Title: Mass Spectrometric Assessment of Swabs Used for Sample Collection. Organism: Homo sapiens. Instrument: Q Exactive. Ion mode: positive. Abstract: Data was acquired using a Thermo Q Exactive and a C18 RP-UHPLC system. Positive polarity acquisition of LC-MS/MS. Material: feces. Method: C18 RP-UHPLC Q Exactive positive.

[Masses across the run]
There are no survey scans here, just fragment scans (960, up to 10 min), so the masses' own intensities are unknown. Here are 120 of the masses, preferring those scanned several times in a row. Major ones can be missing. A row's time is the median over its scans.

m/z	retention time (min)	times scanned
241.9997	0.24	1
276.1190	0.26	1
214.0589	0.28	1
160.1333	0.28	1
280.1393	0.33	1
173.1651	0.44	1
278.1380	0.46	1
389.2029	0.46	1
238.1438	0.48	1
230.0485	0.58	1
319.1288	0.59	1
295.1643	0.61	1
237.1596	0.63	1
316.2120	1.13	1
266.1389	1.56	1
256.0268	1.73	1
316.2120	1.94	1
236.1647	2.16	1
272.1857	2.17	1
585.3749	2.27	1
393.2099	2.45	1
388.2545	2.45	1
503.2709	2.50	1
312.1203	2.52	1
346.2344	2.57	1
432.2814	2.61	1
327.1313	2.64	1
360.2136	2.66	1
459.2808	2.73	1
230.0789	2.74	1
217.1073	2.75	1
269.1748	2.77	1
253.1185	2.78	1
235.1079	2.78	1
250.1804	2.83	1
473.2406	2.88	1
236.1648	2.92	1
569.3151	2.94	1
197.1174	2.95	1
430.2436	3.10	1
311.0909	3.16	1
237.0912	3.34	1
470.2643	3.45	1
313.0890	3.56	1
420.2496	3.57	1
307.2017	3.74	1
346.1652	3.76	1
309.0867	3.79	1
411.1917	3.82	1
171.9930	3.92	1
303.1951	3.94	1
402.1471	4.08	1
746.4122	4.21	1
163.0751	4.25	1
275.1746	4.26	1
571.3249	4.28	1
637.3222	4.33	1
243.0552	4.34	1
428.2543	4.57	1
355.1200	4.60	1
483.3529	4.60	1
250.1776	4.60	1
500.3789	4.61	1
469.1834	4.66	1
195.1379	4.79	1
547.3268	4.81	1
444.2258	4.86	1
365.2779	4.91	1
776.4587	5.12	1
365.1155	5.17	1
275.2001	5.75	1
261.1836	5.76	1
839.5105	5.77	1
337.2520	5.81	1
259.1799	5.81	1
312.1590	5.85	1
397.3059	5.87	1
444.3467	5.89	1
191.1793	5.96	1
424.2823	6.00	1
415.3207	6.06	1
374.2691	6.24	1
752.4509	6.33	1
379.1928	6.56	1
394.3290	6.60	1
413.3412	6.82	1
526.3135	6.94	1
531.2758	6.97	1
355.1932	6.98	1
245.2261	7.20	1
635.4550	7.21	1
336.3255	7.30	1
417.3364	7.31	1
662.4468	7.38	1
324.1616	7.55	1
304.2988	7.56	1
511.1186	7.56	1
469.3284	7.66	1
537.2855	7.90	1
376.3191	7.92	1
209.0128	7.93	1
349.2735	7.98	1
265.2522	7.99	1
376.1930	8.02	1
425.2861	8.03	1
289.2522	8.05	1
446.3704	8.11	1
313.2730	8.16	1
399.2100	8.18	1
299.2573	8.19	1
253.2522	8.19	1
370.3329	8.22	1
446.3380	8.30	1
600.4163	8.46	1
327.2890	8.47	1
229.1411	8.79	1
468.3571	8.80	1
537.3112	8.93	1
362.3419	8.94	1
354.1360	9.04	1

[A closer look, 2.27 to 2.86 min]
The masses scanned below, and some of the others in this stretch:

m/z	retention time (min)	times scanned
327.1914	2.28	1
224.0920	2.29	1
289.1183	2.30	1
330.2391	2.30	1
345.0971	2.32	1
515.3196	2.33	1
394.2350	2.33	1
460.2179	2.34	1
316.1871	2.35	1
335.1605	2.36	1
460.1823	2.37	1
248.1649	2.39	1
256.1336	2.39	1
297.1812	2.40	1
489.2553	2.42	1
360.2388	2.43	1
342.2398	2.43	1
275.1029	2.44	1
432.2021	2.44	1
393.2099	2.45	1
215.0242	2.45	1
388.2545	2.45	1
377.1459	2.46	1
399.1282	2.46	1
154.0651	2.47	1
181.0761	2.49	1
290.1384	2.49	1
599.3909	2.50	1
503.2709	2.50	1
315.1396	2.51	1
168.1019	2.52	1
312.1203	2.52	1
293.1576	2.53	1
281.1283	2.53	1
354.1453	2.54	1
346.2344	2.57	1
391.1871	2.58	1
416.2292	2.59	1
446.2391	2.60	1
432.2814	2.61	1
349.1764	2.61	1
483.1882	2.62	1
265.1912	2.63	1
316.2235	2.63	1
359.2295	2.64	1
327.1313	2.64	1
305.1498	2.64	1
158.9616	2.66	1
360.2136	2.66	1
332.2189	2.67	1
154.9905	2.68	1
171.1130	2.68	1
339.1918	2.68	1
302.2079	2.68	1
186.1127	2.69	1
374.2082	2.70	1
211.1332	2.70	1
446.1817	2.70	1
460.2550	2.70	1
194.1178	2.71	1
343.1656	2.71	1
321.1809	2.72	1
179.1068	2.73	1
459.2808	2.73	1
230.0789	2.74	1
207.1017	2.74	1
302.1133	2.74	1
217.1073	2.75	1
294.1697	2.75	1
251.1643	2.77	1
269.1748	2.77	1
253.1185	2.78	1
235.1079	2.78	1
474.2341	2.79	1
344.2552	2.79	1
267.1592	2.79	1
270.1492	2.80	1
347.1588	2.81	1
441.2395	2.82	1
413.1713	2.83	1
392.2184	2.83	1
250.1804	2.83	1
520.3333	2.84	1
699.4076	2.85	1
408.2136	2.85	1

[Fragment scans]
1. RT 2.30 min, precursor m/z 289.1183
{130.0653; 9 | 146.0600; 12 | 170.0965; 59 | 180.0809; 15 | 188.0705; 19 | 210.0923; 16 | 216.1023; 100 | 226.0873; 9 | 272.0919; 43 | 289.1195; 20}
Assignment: Tentatively O=C(O)CCC1NC(C(=O)O)Cc2c1[nH]c1ccccc21 (C15H16N2O4, [M+H]+). Class: Harmala alkaloids.
Annotated peaks: 289.1195 = C15H17N2O4+ precursor; 272.0919 = C15H14NO4+ (NH3 lost); 226.0873 = C14H12NO2+ (CH5NO2 lost); 216.1023 = C13H14NO2+ (C2H3NO2 lost); 210.0923 = C14H12NO+ (CH5NO3 lost); 188.0705 = C11H10NO2+ (C4H7NO2 lost); 180.0809 = C13H10N+ (C2H7NO4 lost); 170.0965 = C12H12N+ (C3H5NO4 lost); 146.0600 = C9H8NO+ (C6H9NO3 lost); 130.0653 = C9H8N+ (C6H9NO4 lost)
Ranked candidates for C15H16N2O4 [M+H]+: 0.59 O=C(O)CCC1NC(C(=O)O)Cc2c1[nH]c1ccccc21; 0.04 O=C(O)CCC1(C(=O)O)NCCc2c1[nH]c1ccccc21; 0.37 none of these

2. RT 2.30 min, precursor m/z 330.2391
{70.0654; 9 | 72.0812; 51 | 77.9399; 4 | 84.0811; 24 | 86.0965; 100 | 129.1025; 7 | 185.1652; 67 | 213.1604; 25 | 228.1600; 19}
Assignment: Ion C16H32N3O4+, likely [M+H]+ of C16H31N3O4; structure open.
Annotated peaks: 228.1600 = C12H22NO3+ (C4H10N2O lost); 213.1604 = C11H21N2O2+ (C5H11NO2 lost); 185.1652 = C10H21N2O+ (C6H11NO3 lost); 129.1025 = C6H13N2O+; 86.0965 = C5H12N+; 84.0811 = C5H10N+; 72.0812 = C4H10N+; 70.0654 = C4H8N+
Ranked candidates for C16H31N3O4 [M+H]+: 0.11 Leu-Val-Val, CC(C)CC(N)C(=O)NC(C(=O)NC(C(=O)O)C(C)C)C(C)C; 0.05 Ile-Val-Val, CCC(C)C(N)C(=O)NC(C(=O)NC(C(=O)O)C(C)C)C(C)C; 0.05 Val-Ile-Val, CCC(C)C(NC(=O)C(N)C(C)C)C(=O)NC(C(=O)O)C(C)C; 0.03 Val-Leu-Val, CC(C)CC(NC(=O)C(N)C(C)C)C(=O)NC(C(=O)O)C(C)C; 0.76 none of these

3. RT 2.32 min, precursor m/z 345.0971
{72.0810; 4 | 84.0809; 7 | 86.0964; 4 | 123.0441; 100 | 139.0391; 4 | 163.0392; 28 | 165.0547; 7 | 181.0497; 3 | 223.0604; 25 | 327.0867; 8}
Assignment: Ion C18H17O7+, likely [M+H]+ of C18H16O7; structure open.
Annotated peaks: 327.0867 = C18H15O6+ (H2O lost); 223.0604 = C11H11O5+ (C7H6O2 lost); 165.0547 = C9H9O3+ (C9H8O4 lost); 163.0392 = C9H7O3+ (C9H10O4 lost); 123.0441 = C7H7O2+

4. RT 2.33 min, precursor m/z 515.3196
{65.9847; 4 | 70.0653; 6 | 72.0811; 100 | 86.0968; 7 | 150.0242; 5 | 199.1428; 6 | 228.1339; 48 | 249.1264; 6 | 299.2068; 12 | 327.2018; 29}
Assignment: Ion C23H43N6O7+, likely [M+H]+ of C23H42N6O7; structure open. Class: Carboxylic acids and derivatives.
Annotated peaks: 327.2018 = C15H27N4O4+ (C8H16N2O3 lost); 299.2068 = C14H27N4O3+; 228.1339 = C10H18N3O3+; 86.0968 = C5H12N+; 72.0811 = C4H10N+; 70.0653 = C4H8N+
Ranked candidates for C23H42N6O7 [M+H]+: 0.13 CC(NC(=O)C(NC(=O)C(C)NC(=O)CNC(=O)C(NC(=O)C(N)C(C)C)C(C)C)C(C)C)C(=O)O (in silico); 0.87 none of these

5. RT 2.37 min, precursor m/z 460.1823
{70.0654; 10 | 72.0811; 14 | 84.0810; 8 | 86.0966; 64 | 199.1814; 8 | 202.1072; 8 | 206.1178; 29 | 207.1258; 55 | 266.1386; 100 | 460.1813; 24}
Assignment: Candidate ion formulas, none certain: C20H30NO11+ 0.64. If C20H30NO11+: assigned ions: 266.1386 C14H20NO4+, 206.1178 C12H16NO2+, 202.1072 C9H16NO4+.

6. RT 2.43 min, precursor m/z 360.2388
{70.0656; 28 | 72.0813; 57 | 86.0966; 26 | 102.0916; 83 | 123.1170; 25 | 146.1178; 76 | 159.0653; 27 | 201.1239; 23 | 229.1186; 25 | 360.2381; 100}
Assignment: Ion C18H34NO6+, likely [M+H]+ of C18H33NO6; structure open. This scan alone may not settle the call.
Annotated peaks: 360.2381 = C18H34NO6+ precursor; 159.0653 = C7H11O4+; 146.1178 = C7H16NO2+; 123.1170 = C9H15+; 102.0916 = C5H12NO+; 86.0966 = C5H12N+; 72.0813 = C4H10N+; 70.0656 = C4H8N+

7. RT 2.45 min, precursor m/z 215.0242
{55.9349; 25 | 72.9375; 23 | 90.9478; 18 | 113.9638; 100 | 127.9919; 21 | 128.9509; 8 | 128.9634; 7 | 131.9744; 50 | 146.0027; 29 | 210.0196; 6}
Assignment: Likely inorganic or metal-containing ion.

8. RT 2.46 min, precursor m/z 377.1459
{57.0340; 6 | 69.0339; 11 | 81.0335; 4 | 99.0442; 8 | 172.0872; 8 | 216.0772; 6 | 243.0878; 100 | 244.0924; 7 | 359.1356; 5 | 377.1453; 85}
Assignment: Putatively Riboflavin (C17H20N4O6, [M+H]+): Cc1cc2nc3c(=O)[nH]c(=O)nc-3n(CC(O)C(O)C(O)CO)c2cc1C. Belongs to Pteridines and derivatives.
Annotated peaks: 377.1453 = C17H21N4O6+ precursor; 359.1356 = C17H19N4O5+ (H2O lost); 216.0772 = C11H10N3O2+ (C6H11NO4 lost); 172.0872 = C10H10N3+; 99.0442 = C5H7O2+; 81.0335 = C5H5O+; 69.0339 = C4H5O+; 57.0340 = C3H5O+

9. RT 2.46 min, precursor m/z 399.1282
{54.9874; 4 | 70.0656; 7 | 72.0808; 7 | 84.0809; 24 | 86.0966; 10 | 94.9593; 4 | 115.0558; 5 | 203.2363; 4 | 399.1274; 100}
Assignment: Appears at about the same time as scan 8, and the two masses fit one molecule, C17H20N4O6, as [M+H]+ there and [M+Na]+ here. [M+Na]+ of C17H20N4O6; probably Riboflavin, Cc1cc2nc3c(=O)[nH]c(=O)nc-3n(CC(O)C(O)C(O)CO)c2cc1C or a near isomer. Another ion of the same compound would help confirm this.
Annotated peaks: 399.1274 = C17H20N4NaO6+ precursor; 86.0966 = C5H12N+; 84.0809 = C5H10N+; 72.0808 = C4H10N+; 70.0656 = C4H8N+

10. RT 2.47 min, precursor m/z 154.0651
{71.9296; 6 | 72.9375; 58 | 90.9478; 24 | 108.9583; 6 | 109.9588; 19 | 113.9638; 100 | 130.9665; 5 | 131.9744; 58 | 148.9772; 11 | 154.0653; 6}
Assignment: Tentative composition C11H8N+. May be an in-source fragment. Much of the strong signal is not assigned to this ion.

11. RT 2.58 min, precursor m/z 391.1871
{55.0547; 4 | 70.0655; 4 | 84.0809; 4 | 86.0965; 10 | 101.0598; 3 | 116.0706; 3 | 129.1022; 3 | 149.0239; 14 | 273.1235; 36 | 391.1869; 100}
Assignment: By mass alone: 116.0706 C5H10NO2+, 86.0965 C5H12N+, 84.0809 C5H10N+, 70.0655 C4H8N+, 55.0547 C4H7+. Possible markers: 86.0965 (leucine or isoleucine immonium).

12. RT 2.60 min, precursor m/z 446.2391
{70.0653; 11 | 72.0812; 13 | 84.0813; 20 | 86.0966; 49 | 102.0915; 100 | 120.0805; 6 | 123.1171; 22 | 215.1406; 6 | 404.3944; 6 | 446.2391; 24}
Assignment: Candidate ion formulas, none certain: C21H36NO9+ 0.75; C22H40NO4S2+ 0.10. By mass alone: 123.1171 C9H15+, 120.0805 C8H10N+, 86.0966 C5H12N+, 84.0813 C5H10N+, 72.0812 C4H10N+, 70.0653 C4H8N+. Possible markers: 86.0966 (leucine or isoleucine immonium), 84.0813 (lysine or pipecolate immonium).

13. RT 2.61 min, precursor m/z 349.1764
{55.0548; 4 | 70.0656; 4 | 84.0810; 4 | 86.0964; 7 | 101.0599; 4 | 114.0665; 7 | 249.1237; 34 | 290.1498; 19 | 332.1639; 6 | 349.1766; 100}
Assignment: Tentative composition C18H25N2O5+. The call may need more than this one scan.
Annotated peaks: 349.1766 = C18H25N2O5+ precursor; 249.1237 = C13H17N2O3+ (C5H8O2 lost); 101.0599 = C5H9O2+; 86.0964 = C5H12N+; 84.0810 = C5H10N+; 70.0656 = C4H8N+; 55.0548 = C4H7+

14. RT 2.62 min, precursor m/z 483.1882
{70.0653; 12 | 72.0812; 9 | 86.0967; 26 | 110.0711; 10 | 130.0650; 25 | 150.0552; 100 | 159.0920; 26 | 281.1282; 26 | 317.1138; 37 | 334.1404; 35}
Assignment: By mass alone: 159.0920 C10H11N2+, 130.0650 C9H8N+, 110.0711 C5H8N3+, 86.0967 C5H12N+, 72.0812 C4H10N+, 70.0653 C4H8N+. Possible markers: 159.0920 (tryptophan immonium), 130.0650 (indole methylene), 86.0967 (leucine or isoleucine immonium).

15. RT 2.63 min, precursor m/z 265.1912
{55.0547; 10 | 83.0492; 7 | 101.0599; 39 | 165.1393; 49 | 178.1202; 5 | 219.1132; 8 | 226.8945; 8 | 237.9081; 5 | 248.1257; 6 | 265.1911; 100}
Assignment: Tentative composition C15H25N2O2+.
Annotated peaks: 265.1911 = C15H25N2O2+ precursor; 165.1393 = C10H17N2+ (C5H8O2 lost); 101.0599 = C5H9O2+ (C10H16N2 lost); 83.0492 = C5H7O+ (C10H18N2O lost); 55.0547 = C4H7+

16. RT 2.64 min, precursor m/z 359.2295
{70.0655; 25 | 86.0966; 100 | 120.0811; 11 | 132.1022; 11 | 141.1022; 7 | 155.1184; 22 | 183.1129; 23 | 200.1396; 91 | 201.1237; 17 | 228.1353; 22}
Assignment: [M+H]+ of C16H30N4O5; a weak lead is Asn-Leu-Ile, CCC(C)C(NC(=O)C(CC(C)C)NC(=O)C(N)CC(N)=O)C(=O)O or something close to it. Class: Polypeptides.
Annotated peaks: 228.1353 = C10H18N3O3+ (C6H13NO2 lost); 201.1237 = C9H17N2O3+ (C7H14N2O2 lost); 200.1396 = C9H18N3O2+ (C7H13NO3 lost); 183.1129 = C9H15N2O2+ (C7H16N2O3 lost); 155.1184 = C8H15N2O+; 141.1022 = C7H13N2O+; 132.1022 = C6H14NO2+; 120.0811 = C8H10N+; 86.0966 = C5H12N+; 70.0655 = C4H8N+

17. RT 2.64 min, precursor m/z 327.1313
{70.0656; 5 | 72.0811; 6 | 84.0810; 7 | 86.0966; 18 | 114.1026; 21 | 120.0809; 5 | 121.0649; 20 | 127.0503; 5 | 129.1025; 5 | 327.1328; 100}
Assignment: Tentative composition C16H20N2NaO4+. Another ion of the same compound would help confirm this.
Annotated peaks: 327.1328 = C16H20N2NaO4+ precursor; 129.1025 = C6H13N2O+ (C10H7NaO3 lost); 127.0503 = C5H7N2O2+; 121.0649 = C8H9O+; 120.0809 = C8H10N+; 86.0966 = C5H12N+; 84.0810 = C5H10N+; 72.0811 = C4H10N+; 70.0656 = C4H8N+

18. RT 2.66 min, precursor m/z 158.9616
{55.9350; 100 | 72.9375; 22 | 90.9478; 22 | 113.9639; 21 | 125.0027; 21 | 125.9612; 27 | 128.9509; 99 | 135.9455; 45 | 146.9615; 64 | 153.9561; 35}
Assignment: Likely salt cluster ion.

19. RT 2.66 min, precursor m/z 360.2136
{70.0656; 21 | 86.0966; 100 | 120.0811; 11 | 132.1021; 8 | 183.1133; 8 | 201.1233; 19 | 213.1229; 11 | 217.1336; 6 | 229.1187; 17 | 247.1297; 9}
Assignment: Ion C16H30N3O6+, likely [M+H]+ of C16H29N3O6; structure open.
Annotated peaks: 247.1297 = C10H19N2O5+ (C6H11NO lost); 229.1187 = C10H17N2O4+ (C6H13NO2 lost); 217.1336 = C13H17N2O+; 213.1229 = C10H17N2O3+ (C6H13NO3 lost); 201.1233 = C9H17N2O3+ (C7H13NO3 lost); 183.1133 = C9H15N2O2+ (C7H15NO4 lost); 132.1021 = C6H14NO2+; 120.0811 = C8H10N+; 86.0966 = C5H12N+; 70.0656 = C4H8N+
Ranked candidates for C16H29N3O6 [M+H]+: 0.13 Ile-Asp-Ile, CCC(C)C(N)C(=O)NC(CC(=O)O)C(=O)NC(C(=O)O)C(C)CC; 0.08 Leu-Asp-Ile, CCC(C)C(NC(=O)C(CC(=O)O)NC(=O)C(N)CC(C)C)C(=O)O; 0.06 Ile-Asp-Leu, CCC(C)C(N)C(=O)NC(CC(=O)O)C(=O)NC(CC(C)C)C(=O)O; 0.06 Leu-Asp-Leu, CC(C)CC(N)C(=O)NC(CC(=O)O)C(=O)NC(CC(C)C)C(=O)O; 0.67 none of these

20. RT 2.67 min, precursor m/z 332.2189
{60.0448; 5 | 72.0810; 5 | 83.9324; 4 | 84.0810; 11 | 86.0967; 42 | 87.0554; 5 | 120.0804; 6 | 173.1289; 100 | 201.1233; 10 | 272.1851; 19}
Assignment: Ion C15H30N3O5+, likely [M+H]+ of C15H29N3O5; structure open. Class: Carboxylic acids and derivatives.
Annotated peaks: 272.1851 = C14H26NO4+ (CH4N2O lost); 201.1233 = C9H17N2O3+ (C6H13NO2 lost); 173.1289 = C8H17N2O2+ (C7H13NO3 lost); 120.0804 = C8H10N+; 87.0554 = C3H7N2O+; 86.0967 = C5H12N+; 84.0810 = C5H10N+; 72.0810 = C4H10N+; 60.0448 = C2H6NO+
Ranked candidates for C15H29N3O5 [M+H]+: 0.16 Ser-Ile-Ile, CCC(C)C(NC(=O)C(NC(=O)C(N)CO)C(C)CC)C(=O)O; 0.10 Ser-Ile-Leu, CCC(C)C(NC(=O)C(N)CO)C(=O)NC(CC(C)C)C(=O)O; 0.04 Ser-Leu-Leu, CC(C)CC(NC(=O)C(CC(C)C)NC(=O)C(N)CO)C(=O)O; 0.04 Ser-Leu-Ile, CCC(C)C(NC(=O)C(CC(C)C)NC(=O)C(N)CO)C(=O)O; 0.66 none of these

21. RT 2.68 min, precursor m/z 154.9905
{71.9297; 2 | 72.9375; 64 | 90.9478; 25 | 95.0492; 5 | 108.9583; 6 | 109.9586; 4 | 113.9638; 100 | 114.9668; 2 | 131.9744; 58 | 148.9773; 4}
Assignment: Likely inorganic or metal-containing ion.

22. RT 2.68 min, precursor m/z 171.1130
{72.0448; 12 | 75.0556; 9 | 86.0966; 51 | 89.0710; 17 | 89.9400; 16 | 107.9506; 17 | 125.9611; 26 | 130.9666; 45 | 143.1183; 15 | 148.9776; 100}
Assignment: Tentative composition C8H15N2O2+. The call may need more than this one scan. Much of the strong signal is not assigned to this ion.

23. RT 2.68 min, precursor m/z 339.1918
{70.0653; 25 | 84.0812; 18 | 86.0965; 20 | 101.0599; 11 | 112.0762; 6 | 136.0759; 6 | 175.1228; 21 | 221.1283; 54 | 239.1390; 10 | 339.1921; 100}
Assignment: Tentatively CC(C)(C)OC(=O)NC(C(=O)NOCc1ccccc1)C(C)(C)O (C17H26N2O5, [M+H]+).
Annotated peaks: 339.1921 = C17H27N2O5+ precursor; 239.1390 = C12H19N2O3+ (C5H8O2 lost); 221.1283 = C12H17N2O2+ (C5H10O3 lost); 175.1228 = C11H15N2+ (C6H12O5 lost); 136.0759 = C8H10NO+; 112.0762 = C6H10NO+; 101.0599 = C5H9O2+; 86.0965 = C5H12N+; 84.0812 = C5H10N+; 70.0653 = C4H8N+
Ranked candidates for C17H26N2O5 [M+H]+: 0.54 CC(C)(C)OC(=O)NC(C(=O)NOCc1ccccc1)C(C)(C)O; 0.46 none of these

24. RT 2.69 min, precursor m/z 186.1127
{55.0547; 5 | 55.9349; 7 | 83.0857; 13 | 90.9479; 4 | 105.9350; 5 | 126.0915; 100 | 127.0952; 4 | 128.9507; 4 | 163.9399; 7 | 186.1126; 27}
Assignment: The ion is C9H16NO3+. This scan alone may not settle the call.
Annotated peaks: 186.1126 = C9H16NO3+ precursor; 126.0915 = C7H12NO+ (C2H4O2 lost); 83.0857 = C6H11+ (C3H5NO3 lost); 55.0547 = C4H7+ (C5H9NO3 lost)

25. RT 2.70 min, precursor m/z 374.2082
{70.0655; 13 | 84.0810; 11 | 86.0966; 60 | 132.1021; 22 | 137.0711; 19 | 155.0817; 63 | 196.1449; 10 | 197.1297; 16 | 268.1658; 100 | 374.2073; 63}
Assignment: Candidate ion formulas, none certain: C20H28N3O4+ 0.49. By mass alone: 86.0966 C5H12N+, 84.0810 C5H10N+, 70.0655 C4H8N+. Possible markers: 86.0966 (leucine or isoleucine immonium).

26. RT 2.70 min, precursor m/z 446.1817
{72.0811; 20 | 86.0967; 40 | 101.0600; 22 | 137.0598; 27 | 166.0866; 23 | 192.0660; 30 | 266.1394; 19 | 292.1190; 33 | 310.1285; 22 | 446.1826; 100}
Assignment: Candidate ion formulas, none certain: C23H28NO8+ 0.59. If C23H28NO8+: peaks explained: 310.1285 C15H20NO6+, 292.1190 C15H18NO5+, 266.1394 C14H20NO4+, 192.0660 C10H10NO3+, 166.0866 C9H12NO2+, 137.0598 C8H9O2+, 101.0600 C5H9O2+.

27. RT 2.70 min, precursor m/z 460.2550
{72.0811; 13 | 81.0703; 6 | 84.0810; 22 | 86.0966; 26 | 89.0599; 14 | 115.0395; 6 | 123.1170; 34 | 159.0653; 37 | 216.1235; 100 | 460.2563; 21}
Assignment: Ion C22H38NO9+, likely [M+H]+ of C22H37NO9; structure open. This scan alone may not settle the call.
Annotated peaks: 460.2563 = C22H38NO9+ precursor; 216.1235 = C10H18NO4+; 159.0653 = C7H11O4+; 123.1170 = C9H15+; 115.0395 = C5H7O3+; 89.0599 = C4H9O2+; 86.0966 = C5H12N+; 84.0810 = C5H10N+; 81.0703 = C6H9+; 72.0811 = C4H10N+
Ranked candidates for C22H37NO9 [M+H]+: 0.15 COC(=O)CCC(=O)OC1CC(C)(C)N(CCOC(=O)CCC(=O)OCCO)C(C)(C)C1 (in silico); 0.85 none of these

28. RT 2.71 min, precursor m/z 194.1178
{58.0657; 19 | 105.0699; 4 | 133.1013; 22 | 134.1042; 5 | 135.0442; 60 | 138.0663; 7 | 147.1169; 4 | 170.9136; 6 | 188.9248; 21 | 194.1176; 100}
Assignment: [M]+ of C11H16NO2; a weak lead is (4-carboxyphenyl)methyl-trimethylazanium, C[N+](C)(C)Cc1ccc(C(=O)O)cc1 or something close to it.
Annotated peaks: 194.1176 = C11H16NO2+ precursor; 135.0442 = C8H7O2+ (C3H9N lost); 133.1013 = C10H13+ (CH3NO2 lost); 105.0699 = C8H9+ (C3H7NO2 lost); 58.0657 = C3H8N+ (C8H8O2 lost)
Ranked candidates for C11H16NO2 [M]+: 0.49 (4-carboxyphenyl)methyl-trimethylazanium, C[N+](C)(C)Cc1ccc(C(=O)O)cc1; 0.03 (3-carboxyphenyl)methyl-trimethylazanium, C[N+](C)(C)Cc1cccc(C(=O)O)c1; 0.48 none of these

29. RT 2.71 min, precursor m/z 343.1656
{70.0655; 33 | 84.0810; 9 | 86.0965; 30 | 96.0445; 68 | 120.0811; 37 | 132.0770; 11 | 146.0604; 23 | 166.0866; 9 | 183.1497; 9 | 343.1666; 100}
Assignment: Ion C19H23N2O4+, likely [M+H]+ of C19H22N2O4; structure open. Class: Carboxylic acids and derivatives.
Annotated peaks: 343.1666 = C19H23N2O4+ precursor; 166.0866 = C9H12NO2+ (C10H11NO2 lost); 146.0604 = C9H8NO+ (C10H15NO3 lost); 120.0811 = C8H10N+; 96.0445 = C5H6NO+; 86.0965 = C5H12N+; 84.0810 = C5H10N+; 70.0655 = C4H8N+

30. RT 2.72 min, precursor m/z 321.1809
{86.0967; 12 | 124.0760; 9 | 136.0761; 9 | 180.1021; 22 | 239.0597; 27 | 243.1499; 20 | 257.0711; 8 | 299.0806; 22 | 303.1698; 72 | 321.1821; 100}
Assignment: Tentative composition C17H25N2O4+.
Annotated peaks: 321.1821 = C17H25N2O4+ precursor; 303.1698 = C17H23N2O3+ (H2O lost); 243.1499 = C15H19N2O+ (C2H6O3 lost); 180.1021 = C10H14NO2+ (C7H11NO2 lost); 136.0761 = C8H10NO+ (C9H15NO3 lost); 124.0760 = C7H10NO+ (C10H15NO3 lost); 86.0967 = C5H12N+

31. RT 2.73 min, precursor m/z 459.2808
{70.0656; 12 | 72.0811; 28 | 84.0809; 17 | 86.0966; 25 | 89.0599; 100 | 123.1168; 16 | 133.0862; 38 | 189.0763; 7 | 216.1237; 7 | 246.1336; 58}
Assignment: Candidate ion formulas, none certain: C21H39N4O7+ 0.09. By mass alone: 123.1168 C9H15+, 89.0599 C4H9O2+, 86.0966 C5H12N+, 84.0809 C5H10N+, 72.0811 C4H10N+, 70.0656 C4H8N+. Possible markers: 89.0599 (polyethylene glycol unit), 86.0966 (leucine or isoleucine immonium), 84.0809 (lysine or pipecolate immonium).

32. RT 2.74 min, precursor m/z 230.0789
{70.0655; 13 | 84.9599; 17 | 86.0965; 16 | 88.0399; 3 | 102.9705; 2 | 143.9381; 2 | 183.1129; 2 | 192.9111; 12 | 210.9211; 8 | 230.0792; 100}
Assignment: By mass alone: 88.0399 C3H6NO2+, 86.0965 C5H12N+, 70.0655 C4H8N+. Possible markers: 86.0965 (leucine or isoleucine immonium), 70.0655 (proline immonium).

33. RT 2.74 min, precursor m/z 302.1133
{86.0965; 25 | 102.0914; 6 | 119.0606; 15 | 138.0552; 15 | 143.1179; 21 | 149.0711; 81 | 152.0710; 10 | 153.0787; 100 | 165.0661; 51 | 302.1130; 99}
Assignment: Tentatively Cc1ncc(CO)c(C=NNc2ccc(C(=O)O)cc2)c1O (C15H15N3O4, [M+H]+).
Annotated peaks: 302.1130 = C15H16N3O4+ precursor; 165.0661 = C8H9N2O2+ (C7H7NO2 lost); 153.0787 = C8H11NO2+•; 152.0710 = C8H10NO2+ (C7H6N2O2 lost); 149.0711 = C8H9N2O+ (C7H7NO3 lost); 138.0552 = C7H8NO2+ (C8H8N2O2 lost); 119.0606 = C7H7N2+ (C8H9NO4 lost)
Ranked candidates for C15H15N3O4 [M+H]+: 0.53 Cc1ncc(CO)c(C=NNc2ccc(C(=O)O)cc2)c1O; 0.08 Cc1ncc(CO)c(C=NN=Cc2ccc(O)c(O)c2)c1O; 0.39 none of these

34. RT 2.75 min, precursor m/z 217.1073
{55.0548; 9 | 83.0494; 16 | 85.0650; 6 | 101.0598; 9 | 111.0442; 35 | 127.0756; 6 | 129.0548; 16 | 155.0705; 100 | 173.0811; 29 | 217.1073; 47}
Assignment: Tentatively Lactone G (AA-DEG), O=C1CCCCC(=O)OCCOCCO1 (C10H16O5, [M+H]+).
Annotated peaks: 217.1073 = C10H17O5+ precursor; 173.0811 = C8H13O4+ (C2H4O lost); 155.0705 = C8H11O3+ (C2H6O2 lost); 129.0548 = C6H9O3+ (C4H8O2 lost); 127.0756 = C7H11O2+ (C3H6O3 lost); 111.0442 = C6H7O2+ (C4H10O3 lost); 101.0598 = C5H9O2+ (C5H8O3 lost); 85.0650 = C5H9O+ (C5H8O4 lost); 83.0494 = C5H7O+ (C5H10O4 lost); 55.0548 = C4H7+ (C6H10O5 lost)
Ranked candidates for C10H16O5 [M+H]+: 0.63 Lactone G (AA-DEG), O=C1CCCCC(=O)OCCOCCO1; 0.37 none of these

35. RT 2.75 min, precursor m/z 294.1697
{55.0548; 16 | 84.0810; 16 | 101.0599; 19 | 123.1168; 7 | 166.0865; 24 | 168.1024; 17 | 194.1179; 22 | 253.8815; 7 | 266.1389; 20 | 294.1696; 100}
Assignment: Tentative composition C16H24NO4+.
Annotated peaks: 294.1696 = C16H24NO4+ precursor; 266.1389 = C14H20NO4+ (C2H4 lost); 194.1179 = C11H16NO2+ (C5H8O2 lost); 168.1024 = C9H14NO2+ (C7H10O2 lost); 166.0865 = C9H12NO2+ (C7H12O2 lost); 123.1168 = C9H15+ (C7H9NO4 lost); 101.0599 = C5H9O2+ (C11H15NO2 lost); 84.0810 = C5H10N+; 55.0548 = C4H7+

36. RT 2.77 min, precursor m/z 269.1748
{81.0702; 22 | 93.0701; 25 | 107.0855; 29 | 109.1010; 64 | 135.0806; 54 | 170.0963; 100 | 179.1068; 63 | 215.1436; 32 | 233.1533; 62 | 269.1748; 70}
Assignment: Losses from the precursor: 2 H2O to 233.1533, 3 H2O to 215.1436. By mass alone: 170.0963 C12H12N+, 109.1010 C8H13+, 107.0855 C8H11+, 93.0701 C7H9+, 81.0702 C6H9+.

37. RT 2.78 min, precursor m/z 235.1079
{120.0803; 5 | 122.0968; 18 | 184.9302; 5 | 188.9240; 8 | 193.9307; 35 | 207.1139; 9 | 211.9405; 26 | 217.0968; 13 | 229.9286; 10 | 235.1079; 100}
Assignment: The ion is C12H15N2O3+. Another ion of the same compound would help confirm this.

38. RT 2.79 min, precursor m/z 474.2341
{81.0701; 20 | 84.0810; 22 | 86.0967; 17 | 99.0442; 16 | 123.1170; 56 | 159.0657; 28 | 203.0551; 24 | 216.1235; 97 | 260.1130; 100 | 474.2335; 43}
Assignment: Tentative composition C22H36NO10+.
Annotated peaks: 474.2335 = C22H36NO10+ precursor; 260.1130 = C11H18NO6+; 216.1235 = C10H18NO4+; 203.0551 = C8H11O6+; 159.0657 = C7H11O4+; 123.1170 = C9H15+; 99.0442 = C5H7O2+; 86.0967 = C5H12N+; 84.0810 = C5H10N+; 81.0701 = C6H9+

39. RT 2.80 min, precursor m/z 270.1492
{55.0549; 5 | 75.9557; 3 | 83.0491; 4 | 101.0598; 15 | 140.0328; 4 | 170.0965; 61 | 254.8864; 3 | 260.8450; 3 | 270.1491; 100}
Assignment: Ion C17H20NO2+, likely [M]+ of C17H20NO2; structure open.
Annotated peaks: 270.1491 = C17H20NO2+ precursor; 170.0965 = C12H12N+ (C5H8O2 lost); 101.0598 = C5H9O2+ (C12H11N lost); 83.0491 = C5H7O+ (C12H13NO lost); 55.0549 = C4H7+
Ranked candidates for C17H20NO2 [M]+: 0.09 O=C(O)CCCC[n+]1ccc(Cc2ccccc2)cc1 (in silico); 0.08 O=C(O)CCCC[n+]1cccc(Cc2ccccc2)c1 (in silico); 0.83 none of these

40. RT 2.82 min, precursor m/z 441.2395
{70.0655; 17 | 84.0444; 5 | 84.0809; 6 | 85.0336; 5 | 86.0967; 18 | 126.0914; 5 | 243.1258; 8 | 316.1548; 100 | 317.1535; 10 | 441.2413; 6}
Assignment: Candidate ion formulas, none certain: C25H33N2O5+ 0.18. By mass alone: 86.0967 C5H12N+, 84.0809 C5H10N+, 70.0655 C4H8N+. Possible markers: 86.0967 (leucine or isoleucine immonium), 70.0655 (proline immonium).

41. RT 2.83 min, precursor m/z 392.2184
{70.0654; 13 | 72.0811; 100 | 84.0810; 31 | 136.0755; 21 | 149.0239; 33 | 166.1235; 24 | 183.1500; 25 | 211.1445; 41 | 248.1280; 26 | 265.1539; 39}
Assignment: Ion C20H30N3O5+, likely [M+H]+ of C20H29N3O5; structure open.
Annotated peaks: 265.1539 = C14H21N2O3+ (C6H9NO2 lost); 248.1280 = C14H18NO3+ (C6H12N2O2 lost); 211.1445 = C11H19N2O2+ (C9H11NO3 lost); 183.1500 = C10H19N2O+; 166.1235 = C10H16NO+; 149.0239 = C8H5O3+; 136.0755 = C8H10NO+; 84.0810 = C5H10N+; 72.0811 = C4H10N+; 70.0654 = C4H8N+

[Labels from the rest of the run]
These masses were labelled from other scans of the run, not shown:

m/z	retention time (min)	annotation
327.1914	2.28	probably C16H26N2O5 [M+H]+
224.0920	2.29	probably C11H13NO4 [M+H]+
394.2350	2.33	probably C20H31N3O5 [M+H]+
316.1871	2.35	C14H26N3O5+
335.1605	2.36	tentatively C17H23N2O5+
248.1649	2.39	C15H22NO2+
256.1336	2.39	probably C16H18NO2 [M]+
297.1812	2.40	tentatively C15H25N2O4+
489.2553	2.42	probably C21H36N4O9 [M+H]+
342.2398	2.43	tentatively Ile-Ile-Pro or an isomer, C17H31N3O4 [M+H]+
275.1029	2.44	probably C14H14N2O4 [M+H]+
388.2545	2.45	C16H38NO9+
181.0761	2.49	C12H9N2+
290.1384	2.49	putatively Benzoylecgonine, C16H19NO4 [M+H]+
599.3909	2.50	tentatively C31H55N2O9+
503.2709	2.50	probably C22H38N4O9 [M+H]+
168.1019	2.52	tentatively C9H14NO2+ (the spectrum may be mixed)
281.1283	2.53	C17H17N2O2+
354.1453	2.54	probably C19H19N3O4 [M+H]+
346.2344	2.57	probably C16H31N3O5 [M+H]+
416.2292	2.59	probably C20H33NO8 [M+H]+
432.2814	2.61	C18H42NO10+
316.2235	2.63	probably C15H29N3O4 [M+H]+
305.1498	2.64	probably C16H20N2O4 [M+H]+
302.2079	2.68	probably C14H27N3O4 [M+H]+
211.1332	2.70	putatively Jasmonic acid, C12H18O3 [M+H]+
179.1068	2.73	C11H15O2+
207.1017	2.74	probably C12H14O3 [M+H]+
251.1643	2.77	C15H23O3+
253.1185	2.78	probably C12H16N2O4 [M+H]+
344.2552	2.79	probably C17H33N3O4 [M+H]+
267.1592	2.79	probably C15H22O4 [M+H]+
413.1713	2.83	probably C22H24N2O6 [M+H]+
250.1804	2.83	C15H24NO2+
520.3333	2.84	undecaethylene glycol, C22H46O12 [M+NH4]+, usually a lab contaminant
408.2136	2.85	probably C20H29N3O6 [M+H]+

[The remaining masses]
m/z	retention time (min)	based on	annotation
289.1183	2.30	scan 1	tentatively O=C(O)CCC1NC(C(=O)O)Cc2c1[nH]c1ccccc21, C15H16N2O4 [M+H]+
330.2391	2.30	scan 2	probably C16H31N3O4 [M+H]+
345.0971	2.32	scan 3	probably C18H16O7 [M+H]+
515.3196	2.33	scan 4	probably C23H42N6O7 [M+H]+
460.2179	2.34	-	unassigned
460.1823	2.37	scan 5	unassigned
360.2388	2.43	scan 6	probably C18H33NO6 [M+H]+
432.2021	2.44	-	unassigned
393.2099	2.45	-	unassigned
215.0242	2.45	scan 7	probably an inorganic or metal-containing ion
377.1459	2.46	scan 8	putatively Riboflavin, C17H20N4O6 [M+H]+
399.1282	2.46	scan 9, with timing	probably [M+Na]+ of the molecule that gives 377.1459 (putatively Riboflavin)
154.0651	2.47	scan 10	tentatively C11H8N+ (the spectrum may be mixed)
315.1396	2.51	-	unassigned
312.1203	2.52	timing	probably [M+Na]+ of the molecule that gives 290.1384 (putatively Benzoylecgonine)
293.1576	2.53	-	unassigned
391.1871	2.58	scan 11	unassigned
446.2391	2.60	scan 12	unassigned
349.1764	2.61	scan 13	tentatively C18H25N2O5+
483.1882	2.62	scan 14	unassigned
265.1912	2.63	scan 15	tentatively C15H25N2O2+
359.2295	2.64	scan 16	tentatively Asn-Leu-Ile or an isomer, C16H30N4O5 [M+H]+
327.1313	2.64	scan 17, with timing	probably [M+Na]+ of the molecule that gives 305.1498 (C16H20N2O4)
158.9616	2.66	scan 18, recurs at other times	probably a salt cluster ion (perhaps background, or a peak's tail)
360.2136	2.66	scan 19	probably C16H29N3O6 [M+H]+
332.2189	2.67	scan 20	probably C15H29N3O5 [M+H]+
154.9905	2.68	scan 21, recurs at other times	probably an inorganic or metal-containing ion (perhaps background, or a peak's tail)
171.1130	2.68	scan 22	tentatively C8H15N2O2+ (the spectrum may be mixed)
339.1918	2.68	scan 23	tentatively CC(C)(C)OC(=O)NC(C(=O)NOCc1ccccc1)C(C)(C)O, C17H26N2O5 [M+H]+
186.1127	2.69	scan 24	probably C9H16NO3+
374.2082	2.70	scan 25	unassigned
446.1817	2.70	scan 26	unassigned
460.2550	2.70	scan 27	probably C22H37NO9 [M+H]+
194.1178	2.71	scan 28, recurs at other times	tentatively (4-carboxyphenyl)methyl-trimethylazanium or an isomer, C11H16NO2 [M]+, usually a lab contaminant (perhaps background, or a peak's tail)
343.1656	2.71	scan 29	probably C19H22N2O4 [M+H]+
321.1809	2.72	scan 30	tentatively C17H25N2O4+
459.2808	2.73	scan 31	unassigned
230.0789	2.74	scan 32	unassigned
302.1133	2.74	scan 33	tentatively Cc1ncc(CO)c(C=NNc2ccc(C(=O)O)cc2)c1O, C15H15N3O4 [M+H]+
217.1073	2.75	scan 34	tentatively Lactone G (AA-DEG), C10H16O5 [M+H]+, usually a lab contaminant
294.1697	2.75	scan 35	tentatively C16H24NO4+
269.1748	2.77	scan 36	unassigned
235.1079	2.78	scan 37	probably C12H15N2O3+
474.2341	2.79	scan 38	tentatively C22H36NO10+
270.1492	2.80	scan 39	probably C17H20NO2 [M]+
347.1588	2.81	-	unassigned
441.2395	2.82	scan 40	unassigned
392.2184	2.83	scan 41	probably C20H29N3O5 [M+H]+
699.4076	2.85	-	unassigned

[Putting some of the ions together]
- At 2.46 min, 2 masses probably come from one molecule, putatively Riboflavin (C17H20N4O6): 377.1459 [M+H]+ and 399.1282 [M+Na]+.
- At 2.49 min, 2 masses probably come from one molecule, putatively Benzoylecgonine (C16H19NO4): 290.1384 [M+H]+ and 312.1203 [M+Na]+.
- At 2.64 min, 2 masses probably come from one molecule, C16H20N2O4: 305.1498 [M+H]+ and 327.1313 [M+Na]+.